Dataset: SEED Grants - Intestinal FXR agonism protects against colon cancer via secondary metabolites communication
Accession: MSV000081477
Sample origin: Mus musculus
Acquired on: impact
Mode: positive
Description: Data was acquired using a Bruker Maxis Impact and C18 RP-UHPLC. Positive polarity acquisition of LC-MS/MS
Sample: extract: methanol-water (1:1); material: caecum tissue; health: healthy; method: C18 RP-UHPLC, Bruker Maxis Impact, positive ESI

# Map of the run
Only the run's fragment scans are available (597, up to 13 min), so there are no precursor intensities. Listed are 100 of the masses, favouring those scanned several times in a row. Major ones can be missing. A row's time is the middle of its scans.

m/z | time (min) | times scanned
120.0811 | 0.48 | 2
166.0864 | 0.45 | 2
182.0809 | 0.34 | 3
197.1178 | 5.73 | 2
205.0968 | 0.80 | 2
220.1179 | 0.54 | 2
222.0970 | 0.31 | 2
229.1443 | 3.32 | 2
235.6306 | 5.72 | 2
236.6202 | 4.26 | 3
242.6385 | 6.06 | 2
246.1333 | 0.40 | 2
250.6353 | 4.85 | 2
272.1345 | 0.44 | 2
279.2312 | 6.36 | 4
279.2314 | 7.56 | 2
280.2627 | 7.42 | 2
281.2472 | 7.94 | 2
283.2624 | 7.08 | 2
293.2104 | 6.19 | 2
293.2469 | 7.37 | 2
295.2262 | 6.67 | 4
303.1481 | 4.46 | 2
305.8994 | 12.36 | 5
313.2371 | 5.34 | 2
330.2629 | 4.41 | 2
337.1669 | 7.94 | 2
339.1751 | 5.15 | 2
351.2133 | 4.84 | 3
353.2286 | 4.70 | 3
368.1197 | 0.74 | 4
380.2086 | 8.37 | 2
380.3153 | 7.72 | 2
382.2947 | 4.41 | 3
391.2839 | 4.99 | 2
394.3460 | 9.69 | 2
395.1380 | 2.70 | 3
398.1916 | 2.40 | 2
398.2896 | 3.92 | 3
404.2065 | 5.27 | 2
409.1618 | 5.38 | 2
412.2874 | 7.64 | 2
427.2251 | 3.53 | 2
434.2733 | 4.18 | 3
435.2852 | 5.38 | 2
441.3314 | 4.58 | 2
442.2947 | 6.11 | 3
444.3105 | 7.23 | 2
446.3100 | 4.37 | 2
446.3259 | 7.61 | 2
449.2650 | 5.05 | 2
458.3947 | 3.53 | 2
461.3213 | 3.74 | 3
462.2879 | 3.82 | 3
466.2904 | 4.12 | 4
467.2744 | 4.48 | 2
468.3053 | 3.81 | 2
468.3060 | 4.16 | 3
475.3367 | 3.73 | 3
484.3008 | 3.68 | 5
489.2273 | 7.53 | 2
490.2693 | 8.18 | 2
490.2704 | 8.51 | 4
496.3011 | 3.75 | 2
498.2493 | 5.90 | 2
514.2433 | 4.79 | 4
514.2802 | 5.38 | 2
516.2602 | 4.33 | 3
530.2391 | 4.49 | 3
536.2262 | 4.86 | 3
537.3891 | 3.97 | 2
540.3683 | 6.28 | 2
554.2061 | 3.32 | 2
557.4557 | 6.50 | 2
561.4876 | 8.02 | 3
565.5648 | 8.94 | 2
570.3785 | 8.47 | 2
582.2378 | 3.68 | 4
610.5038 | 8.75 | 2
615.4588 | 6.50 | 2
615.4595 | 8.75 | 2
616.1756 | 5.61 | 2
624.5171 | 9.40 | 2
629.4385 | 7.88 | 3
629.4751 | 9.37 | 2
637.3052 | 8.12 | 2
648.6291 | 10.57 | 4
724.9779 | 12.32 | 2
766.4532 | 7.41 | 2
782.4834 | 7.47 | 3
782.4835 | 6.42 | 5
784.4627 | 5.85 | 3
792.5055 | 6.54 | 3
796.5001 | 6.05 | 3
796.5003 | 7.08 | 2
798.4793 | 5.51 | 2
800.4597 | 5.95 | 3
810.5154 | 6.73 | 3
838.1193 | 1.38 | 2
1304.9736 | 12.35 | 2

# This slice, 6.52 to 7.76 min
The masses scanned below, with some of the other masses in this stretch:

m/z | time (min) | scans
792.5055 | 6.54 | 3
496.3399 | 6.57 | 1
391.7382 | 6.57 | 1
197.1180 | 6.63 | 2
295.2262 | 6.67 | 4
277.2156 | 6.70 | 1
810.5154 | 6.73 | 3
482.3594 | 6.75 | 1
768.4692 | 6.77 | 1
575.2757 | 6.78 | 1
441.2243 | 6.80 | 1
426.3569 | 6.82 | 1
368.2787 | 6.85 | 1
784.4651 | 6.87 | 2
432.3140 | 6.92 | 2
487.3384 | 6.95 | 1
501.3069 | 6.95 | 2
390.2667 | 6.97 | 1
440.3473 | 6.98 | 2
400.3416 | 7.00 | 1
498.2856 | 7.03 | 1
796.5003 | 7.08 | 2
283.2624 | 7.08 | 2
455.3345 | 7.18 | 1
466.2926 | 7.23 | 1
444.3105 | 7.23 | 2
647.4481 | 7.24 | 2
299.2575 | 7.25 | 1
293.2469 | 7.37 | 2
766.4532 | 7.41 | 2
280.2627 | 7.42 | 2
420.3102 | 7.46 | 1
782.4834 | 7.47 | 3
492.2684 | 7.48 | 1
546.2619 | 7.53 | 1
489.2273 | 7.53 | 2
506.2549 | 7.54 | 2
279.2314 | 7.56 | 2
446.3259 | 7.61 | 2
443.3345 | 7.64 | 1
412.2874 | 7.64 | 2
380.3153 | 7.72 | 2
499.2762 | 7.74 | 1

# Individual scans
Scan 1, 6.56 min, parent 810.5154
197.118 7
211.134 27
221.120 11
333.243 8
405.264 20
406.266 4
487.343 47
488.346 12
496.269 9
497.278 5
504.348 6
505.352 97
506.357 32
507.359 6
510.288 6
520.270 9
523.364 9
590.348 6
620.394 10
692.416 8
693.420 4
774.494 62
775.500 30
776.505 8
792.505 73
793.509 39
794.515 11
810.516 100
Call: Precursor loses H2O to 792.505, 2 H2O to 774.494.

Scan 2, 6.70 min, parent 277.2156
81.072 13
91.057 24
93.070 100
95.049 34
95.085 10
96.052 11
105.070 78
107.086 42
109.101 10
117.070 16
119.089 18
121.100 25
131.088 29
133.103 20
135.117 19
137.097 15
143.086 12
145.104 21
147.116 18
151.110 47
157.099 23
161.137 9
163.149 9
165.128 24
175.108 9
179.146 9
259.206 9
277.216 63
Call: Ion formula C18H29O2+; adduct and structure open. Confidence 1.00.
Fragment ions: m/z 277.216 precursor | m/z 259.206 C18H27O+ | m/z 165.128 C11H17O+ | m/z 143.086 C11H11+ | m/z 137.097 C9H13O+ | m/z 135.117 C10H15+ | m/z 117.070 C9H9+ | m/z 109.101 C8H13+ | m/z 107.086 C8H11+ | m/z 105.070 C8H9+ | m/z 95.085 C7H11+ | m/z 95.049 C6H7O+ | m/z 93.070 C7H9+
Chance of each structure for C18H28O2 [M+H]+: Bolandiol, CC12CCC3C4CCC(O)C=C4CCC3C1CCC2O, p=0.07 | 19-Nor-5-androstenediol, CC12CCC3C4CCC(O)CC4=CCC3C1CCC2O, p=0.07 | other, p=0.86

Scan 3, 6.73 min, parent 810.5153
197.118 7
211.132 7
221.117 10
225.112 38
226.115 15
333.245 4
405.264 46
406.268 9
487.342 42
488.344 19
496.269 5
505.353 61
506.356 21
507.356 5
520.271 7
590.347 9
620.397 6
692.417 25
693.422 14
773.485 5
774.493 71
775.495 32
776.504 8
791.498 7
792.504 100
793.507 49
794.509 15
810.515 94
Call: Precursor loses H2O to 792.504, 2 H2O to 774.493.

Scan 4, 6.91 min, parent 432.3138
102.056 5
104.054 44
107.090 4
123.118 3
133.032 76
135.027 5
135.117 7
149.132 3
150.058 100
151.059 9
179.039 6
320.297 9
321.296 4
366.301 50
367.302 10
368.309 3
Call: Likely formula C23H45NO4S ([M+H]+, ion C23H46NO4S+). Confidence 0.97. Class: Carboxylic acids and derivatives.
Fragment ions: m/z 366.301 C22H40NO3+ | m/z 150.058 C5H12NO2S+ | m/z 135.117 C10H15+ | m/z 133.032 C5H9O2S+ | m/z 104.054 C4H10NS+ | m/z 102.056 C4H8NO2+
Chance of each structure for C23H45NO4S [M+H]+: CCCCCCC(O)CCCCCCCCCCC(=O)NC(CCSC)C(=O)O (in silico), p=0.17 | other, p=0.83

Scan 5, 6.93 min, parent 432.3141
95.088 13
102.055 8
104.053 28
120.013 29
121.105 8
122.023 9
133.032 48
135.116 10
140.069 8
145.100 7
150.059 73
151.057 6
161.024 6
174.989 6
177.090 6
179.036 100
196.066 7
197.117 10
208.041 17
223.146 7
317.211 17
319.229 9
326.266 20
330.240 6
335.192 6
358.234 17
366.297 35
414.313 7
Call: Ion formula C23H46NO4S+; adduct and structure open.

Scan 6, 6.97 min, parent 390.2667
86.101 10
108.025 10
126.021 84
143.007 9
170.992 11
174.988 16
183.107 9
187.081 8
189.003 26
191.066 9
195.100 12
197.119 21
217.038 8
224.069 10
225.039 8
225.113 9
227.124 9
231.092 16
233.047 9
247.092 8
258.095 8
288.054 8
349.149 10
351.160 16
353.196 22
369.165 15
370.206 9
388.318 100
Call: Best ion formula, uncertain: C20H40NO4S+. Much of the strong signal is not assigned to this ion.

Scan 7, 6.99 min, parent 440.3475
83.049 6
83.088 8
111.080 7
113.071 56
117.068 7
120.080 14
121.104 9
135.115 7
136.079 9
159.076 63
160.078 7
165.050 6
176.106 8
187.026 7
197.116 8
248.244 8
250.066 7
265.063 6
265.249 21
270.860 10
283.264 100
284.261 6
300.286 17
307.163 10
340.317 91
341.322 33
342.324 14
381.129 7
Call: Likely formula C24H45N3O4 ([M+H]+, ion C24H46N3O4+). Confidence 0.89. Class: Carboxylic acids and derivatives. A better scan would help confirm this.
Fragment ions: m/z 283.264 C18H35O2+ | m/z 159.076 C6H11N2O3+ | m/z 120.080 C8H10N+ | m/z 113.071 C5H9N2O+ | m/z 111.080 C7H11O+ | m/z 83.049 C5H7O+

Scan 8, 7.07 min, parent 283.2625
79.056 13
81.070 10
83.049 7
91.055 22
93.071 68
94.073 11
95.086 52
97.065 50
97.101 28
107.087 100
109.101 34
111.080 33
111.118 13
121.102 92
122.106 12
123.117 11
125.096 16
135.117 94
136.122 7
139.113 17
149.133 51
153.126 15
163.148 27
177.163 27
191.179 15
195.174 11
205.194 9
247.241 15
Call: Likely formula C18H34O2 ([M+H]+, ion C18H35O2+). Confidence 0.87. Class: Fatty Acyls.
Fragment ions: m/z 195.174 C13H23O+ | m/z 149.133 C11H17+ | m/z 135.117 C10H15+ | m/z 125.096 C8H13O+ | m/z 123.117 C9H15+ | m/z 121.102 C9H13+ | m/z 111.080 C7H11O+ | m/z 109.101 C8H13+ | m/z 97.101 C7H13+ | m/z 97.065 C6H9O+ | m/z 95.086 C7H11+ | m/z 83.049 C5H7O+ | m/z 81.070 C6H9+

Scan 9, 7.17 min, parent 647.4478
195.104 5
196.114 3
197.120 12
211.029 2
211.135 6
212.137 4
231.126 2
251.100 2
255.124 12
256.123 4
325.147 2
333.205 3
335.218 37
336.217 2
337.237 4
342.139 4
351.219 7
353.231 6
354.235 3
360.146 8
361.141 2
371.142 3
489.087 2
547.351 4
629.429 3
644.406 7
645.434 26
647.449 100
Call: Best ion formula, uncertain: C36H64NaO8+. This spectrum alone may not be enough to confirm it.

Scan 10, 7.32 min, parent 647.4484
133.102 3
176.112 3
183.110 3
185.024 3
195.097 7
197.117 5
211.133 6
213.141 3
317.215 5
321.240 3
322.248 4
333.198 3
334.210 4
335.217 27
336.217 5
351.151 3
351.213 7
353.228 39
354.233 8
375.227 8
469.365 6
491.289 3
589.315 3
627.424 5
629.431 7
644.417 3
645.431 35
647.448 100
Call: Best ion formula, uncertain: C36H64NaO8+. This spectrum alone may not be enough to confirm it.

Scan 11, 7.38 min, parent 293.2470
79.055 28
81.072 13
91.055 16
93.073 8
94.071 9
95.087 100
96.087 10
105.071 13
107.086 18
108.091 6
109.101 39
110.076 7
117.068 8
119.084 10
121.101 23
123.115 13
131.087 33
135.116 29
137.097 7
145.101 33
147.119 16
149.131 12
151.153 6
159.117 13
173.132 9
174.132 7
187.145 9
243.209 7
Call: Ion formula C19H33O2+; adduct and structure open. A better scan would help confirm this.

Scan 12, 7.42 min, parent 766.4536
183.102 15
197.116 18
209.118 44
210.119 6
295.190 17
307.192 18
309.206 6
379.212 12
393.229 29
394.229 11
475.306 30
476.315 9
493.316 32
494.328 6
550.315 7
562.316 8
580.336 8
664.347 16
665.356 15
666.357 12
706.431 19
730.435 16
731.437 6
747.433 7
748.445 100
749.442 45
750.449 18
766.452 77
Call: Precursor loses H2O to 748.445, 2 H2O to 730.435.

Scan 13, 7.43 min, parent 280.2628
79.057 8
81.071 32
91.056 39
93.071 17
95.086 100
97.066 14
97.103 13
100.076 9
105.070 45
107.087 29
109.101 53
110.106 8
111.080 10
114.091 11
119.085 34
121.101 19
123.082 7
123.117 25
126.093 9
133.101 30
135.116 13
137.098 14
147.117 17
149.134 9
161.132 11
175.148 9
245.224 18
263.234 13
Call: Likely the lipid FA 18:2 amide (C18H33NO, [M+H]+). Confidence 0.76.
Fragment ions: m/z 147.117 C11H15+ | m/z 135.116 C10H15+ | m/z 133.101 C10H13+ | m/z 123.117 C9H15+ | m/z 121.101 C9H13+ | m/z 119.085 C9H11+ | m/z 114.091 C6H12NO+ | m/z 111.080 C7H11O+ | m/z 109.101 C8H13+ | m/z 105.070 C8H9+ | m/z 100.076 C5H10NO+ | m/z 95.086 C7H11+

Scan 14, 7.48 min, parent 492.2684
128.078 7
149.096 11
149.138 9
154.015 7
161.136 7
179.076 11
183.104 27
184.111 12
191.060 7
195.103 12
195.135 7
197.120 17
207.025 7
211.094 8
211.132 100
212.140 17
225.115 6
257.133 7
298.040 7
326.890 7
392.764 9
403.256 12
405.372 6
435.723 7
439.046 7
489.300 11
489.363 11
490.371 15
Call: Fragments with one fitting formula: 149.096 C10H13O+.

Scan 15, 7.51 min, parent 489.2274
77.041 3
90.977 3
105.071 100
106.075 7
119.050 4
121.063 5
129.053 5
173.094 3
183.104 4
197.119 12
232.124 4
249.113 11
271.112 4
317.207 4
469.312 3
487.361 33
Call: Best ion formula, uncertain: C30H33O6+. This ion alone may not settle the call. Much of the strong signal is not assigned to this ion.

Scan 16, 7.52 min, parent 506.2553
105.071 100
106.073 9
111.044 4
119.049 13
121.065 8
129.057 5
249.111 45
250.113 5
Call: Tentatively Cc1ccc(C2OCC(C3OC(c4ccc(C)cc4)OC4COC(c5ccc(C)cc5)OC43)O2)cc1 or a related isomer (C30H32O6, [M+NH4]+). Confidence 0.51.
Fragment ions: m/z 249.111 C14H17O4+ | m/z 121.065 C8H9O+ | m/z 119.049 C8H7O+ | m/z 105.071 C8H9+
Chance of each structure for C30H32O6 [M+NH4]+: Cc1ccc(C2OCC(C3OC(c4ccc(C)cc4)OC4COC(c5ccc(C)cc5)OC43)O2)cc1, p=0.19 | other, p=0.81

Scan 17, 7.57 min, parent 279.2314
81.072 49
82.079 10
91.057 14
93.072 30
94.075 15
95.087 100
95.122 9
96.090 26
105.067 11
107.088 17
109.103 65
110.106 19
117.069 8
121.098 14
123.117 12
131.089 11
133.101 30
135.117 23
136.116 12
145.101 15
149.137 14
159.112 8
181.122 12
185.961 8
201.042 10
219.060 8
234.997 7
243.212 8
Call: Ion formula C18H31O2+; adduct and structure open. A better scan would help confirm this. Much of the strong signal is not assigned to this ion.

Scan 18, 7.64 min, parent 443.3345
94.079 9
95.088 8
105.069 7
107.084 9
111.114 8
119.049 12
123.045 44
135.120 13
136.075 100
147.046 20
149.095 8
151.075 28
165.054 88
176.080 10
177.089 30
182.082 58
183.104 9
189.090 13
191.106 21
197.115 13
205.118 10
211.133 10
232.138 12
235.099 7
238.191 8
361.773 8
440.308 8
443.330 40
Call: Fragments with one fitting formula: 123.045 C7H7O2+, 105.069 C8H9+.

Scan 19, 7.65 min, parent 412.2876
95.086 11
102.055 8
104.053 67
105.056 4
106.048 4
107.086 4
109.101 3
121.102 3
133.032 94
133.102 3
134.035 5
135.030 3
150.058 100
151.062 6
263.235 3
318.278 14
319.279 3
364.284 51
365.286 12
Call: A weak lead: FA 18:2 amide of methionine, C23H41NO3S, [M+H]+. Confidence 0.60.
Fragment ions: m/z 364.284 C22H38NO3+ | m/z 318.278 C21H36NO+ | m/z 150.058 C5H12NO2S+ | m/z 133.032 C5H9O2S+ | m/z 107.086 C8H11+ | m/z 104.053 C4H10NS+ | m/z 102.055 C4H8NO2+ | m/z 95.086 C7H11+

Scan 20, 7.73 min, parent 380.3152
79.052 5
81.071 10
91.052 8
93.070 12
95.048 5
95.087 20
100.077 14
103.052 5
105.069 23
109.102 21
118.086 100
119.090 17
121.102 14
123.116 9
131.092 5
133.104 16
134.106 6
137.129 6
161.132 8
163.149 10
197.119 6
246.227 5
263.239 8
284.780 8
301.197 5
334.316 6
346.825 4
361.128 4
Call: A weak lead: FA 18:2 amide of valine, C23H41NO3, [M+H]+. A better scan would help confirm this. Confidence 0.55.
Fragment ions: m/z 163.149 C12H19+ | m/z 161.132 C12H17+ | m/z 123.116 C9H15+ | m/z 118.086 C5H12NO2+ | m/z 105.069 C8H9+ | m/z 93.070 C7H9+ | m/z 81.071 C6H9+

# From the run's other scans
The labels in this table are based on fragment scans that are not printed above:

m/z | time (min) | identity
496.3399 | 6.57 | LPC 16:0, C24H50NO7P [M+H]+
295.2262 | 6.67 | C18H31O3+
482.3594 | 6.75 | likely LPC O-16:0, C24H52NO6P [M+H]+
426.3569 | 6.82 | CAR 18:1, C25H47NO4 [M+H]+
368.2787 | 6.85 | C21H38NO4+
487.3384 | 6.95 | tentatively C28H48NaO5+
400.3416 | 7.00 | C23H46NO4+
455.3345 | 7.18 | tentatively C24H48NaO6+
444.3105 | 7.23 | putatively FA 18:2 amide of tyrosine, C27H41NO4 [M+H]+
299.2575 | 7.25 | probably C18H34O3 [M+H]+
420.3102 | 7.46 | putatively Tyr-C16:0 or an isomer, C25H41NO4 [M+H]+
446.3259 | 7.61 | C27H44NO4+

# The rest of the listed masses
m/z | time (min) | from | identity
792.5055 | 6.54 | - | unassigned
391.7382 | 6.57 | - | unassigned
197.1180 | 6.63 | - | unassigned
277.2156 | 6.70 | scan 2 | C18H29O2+
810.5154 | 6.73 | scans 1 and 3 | unassigned
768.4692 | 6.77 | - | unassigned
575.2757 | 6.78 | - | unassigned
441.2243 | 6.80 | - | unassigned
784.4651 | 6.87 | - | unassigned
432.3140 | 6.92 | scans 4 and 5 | probably C23H45NO4S [M+H]+
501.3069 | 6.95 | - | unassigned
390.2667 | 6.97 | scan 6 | tentatively C20H40NO4S+ (the spectrum may be mixed)
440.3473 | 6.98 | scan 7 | probably C24H45N3O4 [M+H]+
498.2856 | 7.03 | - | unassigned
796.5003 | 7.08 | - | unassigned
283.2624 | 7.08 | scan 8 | probably C18H34O2 [M+H]+
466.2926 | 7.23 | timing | probably [M+Na]+ of the molecule that gives 444.3105 (putatively FA 18:2 amide of tyrosine)
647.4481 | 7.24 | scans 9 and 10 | tentatively C36H64NaO8+
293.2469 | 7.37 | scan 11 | probably C19H33O2+
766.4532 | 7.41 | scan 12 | unassigned
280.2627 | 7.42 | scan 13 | likely FA 18:2 amide, C18H33NO [M+H]+
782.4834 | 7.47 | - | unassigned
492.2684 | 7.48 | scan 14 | unassigned
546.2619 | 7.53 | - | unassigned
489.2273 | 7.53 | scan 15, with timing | probably [M+H]+ of the molecule that gives 506.2549 (C30H32O6), usually a lab contaminant
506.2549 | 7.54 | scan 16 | tentatively Cc1ccc(C2OCC(C3OC(c4ccc(C)cc4)OC4COC(c5ccc(C)cc5)OC43)O2)cc1 or an isomer, C30H32O6 [M+NH4]+, usually a lab contaminant
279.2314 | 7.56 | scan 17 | probably C18H31O2+ (the spectrum may be mixed)
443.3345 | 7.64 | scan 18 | unassigned
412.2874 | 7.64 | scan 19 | tentatively FA 18:2 amide of methionine, C23H41NO3S [M+H]+
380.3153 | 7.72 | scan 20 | tentatively FA 18:2 amide of valine, C23H41NO3 [M+H]+
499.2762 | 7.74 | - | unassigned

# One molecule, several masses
- At 7.23 min, 2 masses probably come from one molecule, putatively FA 18:2 amide of tyrosine (C27H41NO4): 444.3105 [M+H]+ and 466.2926 [M+Na]+.
- At 7.54 min, 2 masses probably come from one molecule, tentatively Cc1ccc(C2OCC(C3OC(c4ccc(C)cc4)OC4COC(c5ccc(C)cc5)OC43)O2)cc1 or an isomer (C30H32O6), usually a lab contaminant: 506.2549 [M+NH4]+ and 489.2273 [M+H]+.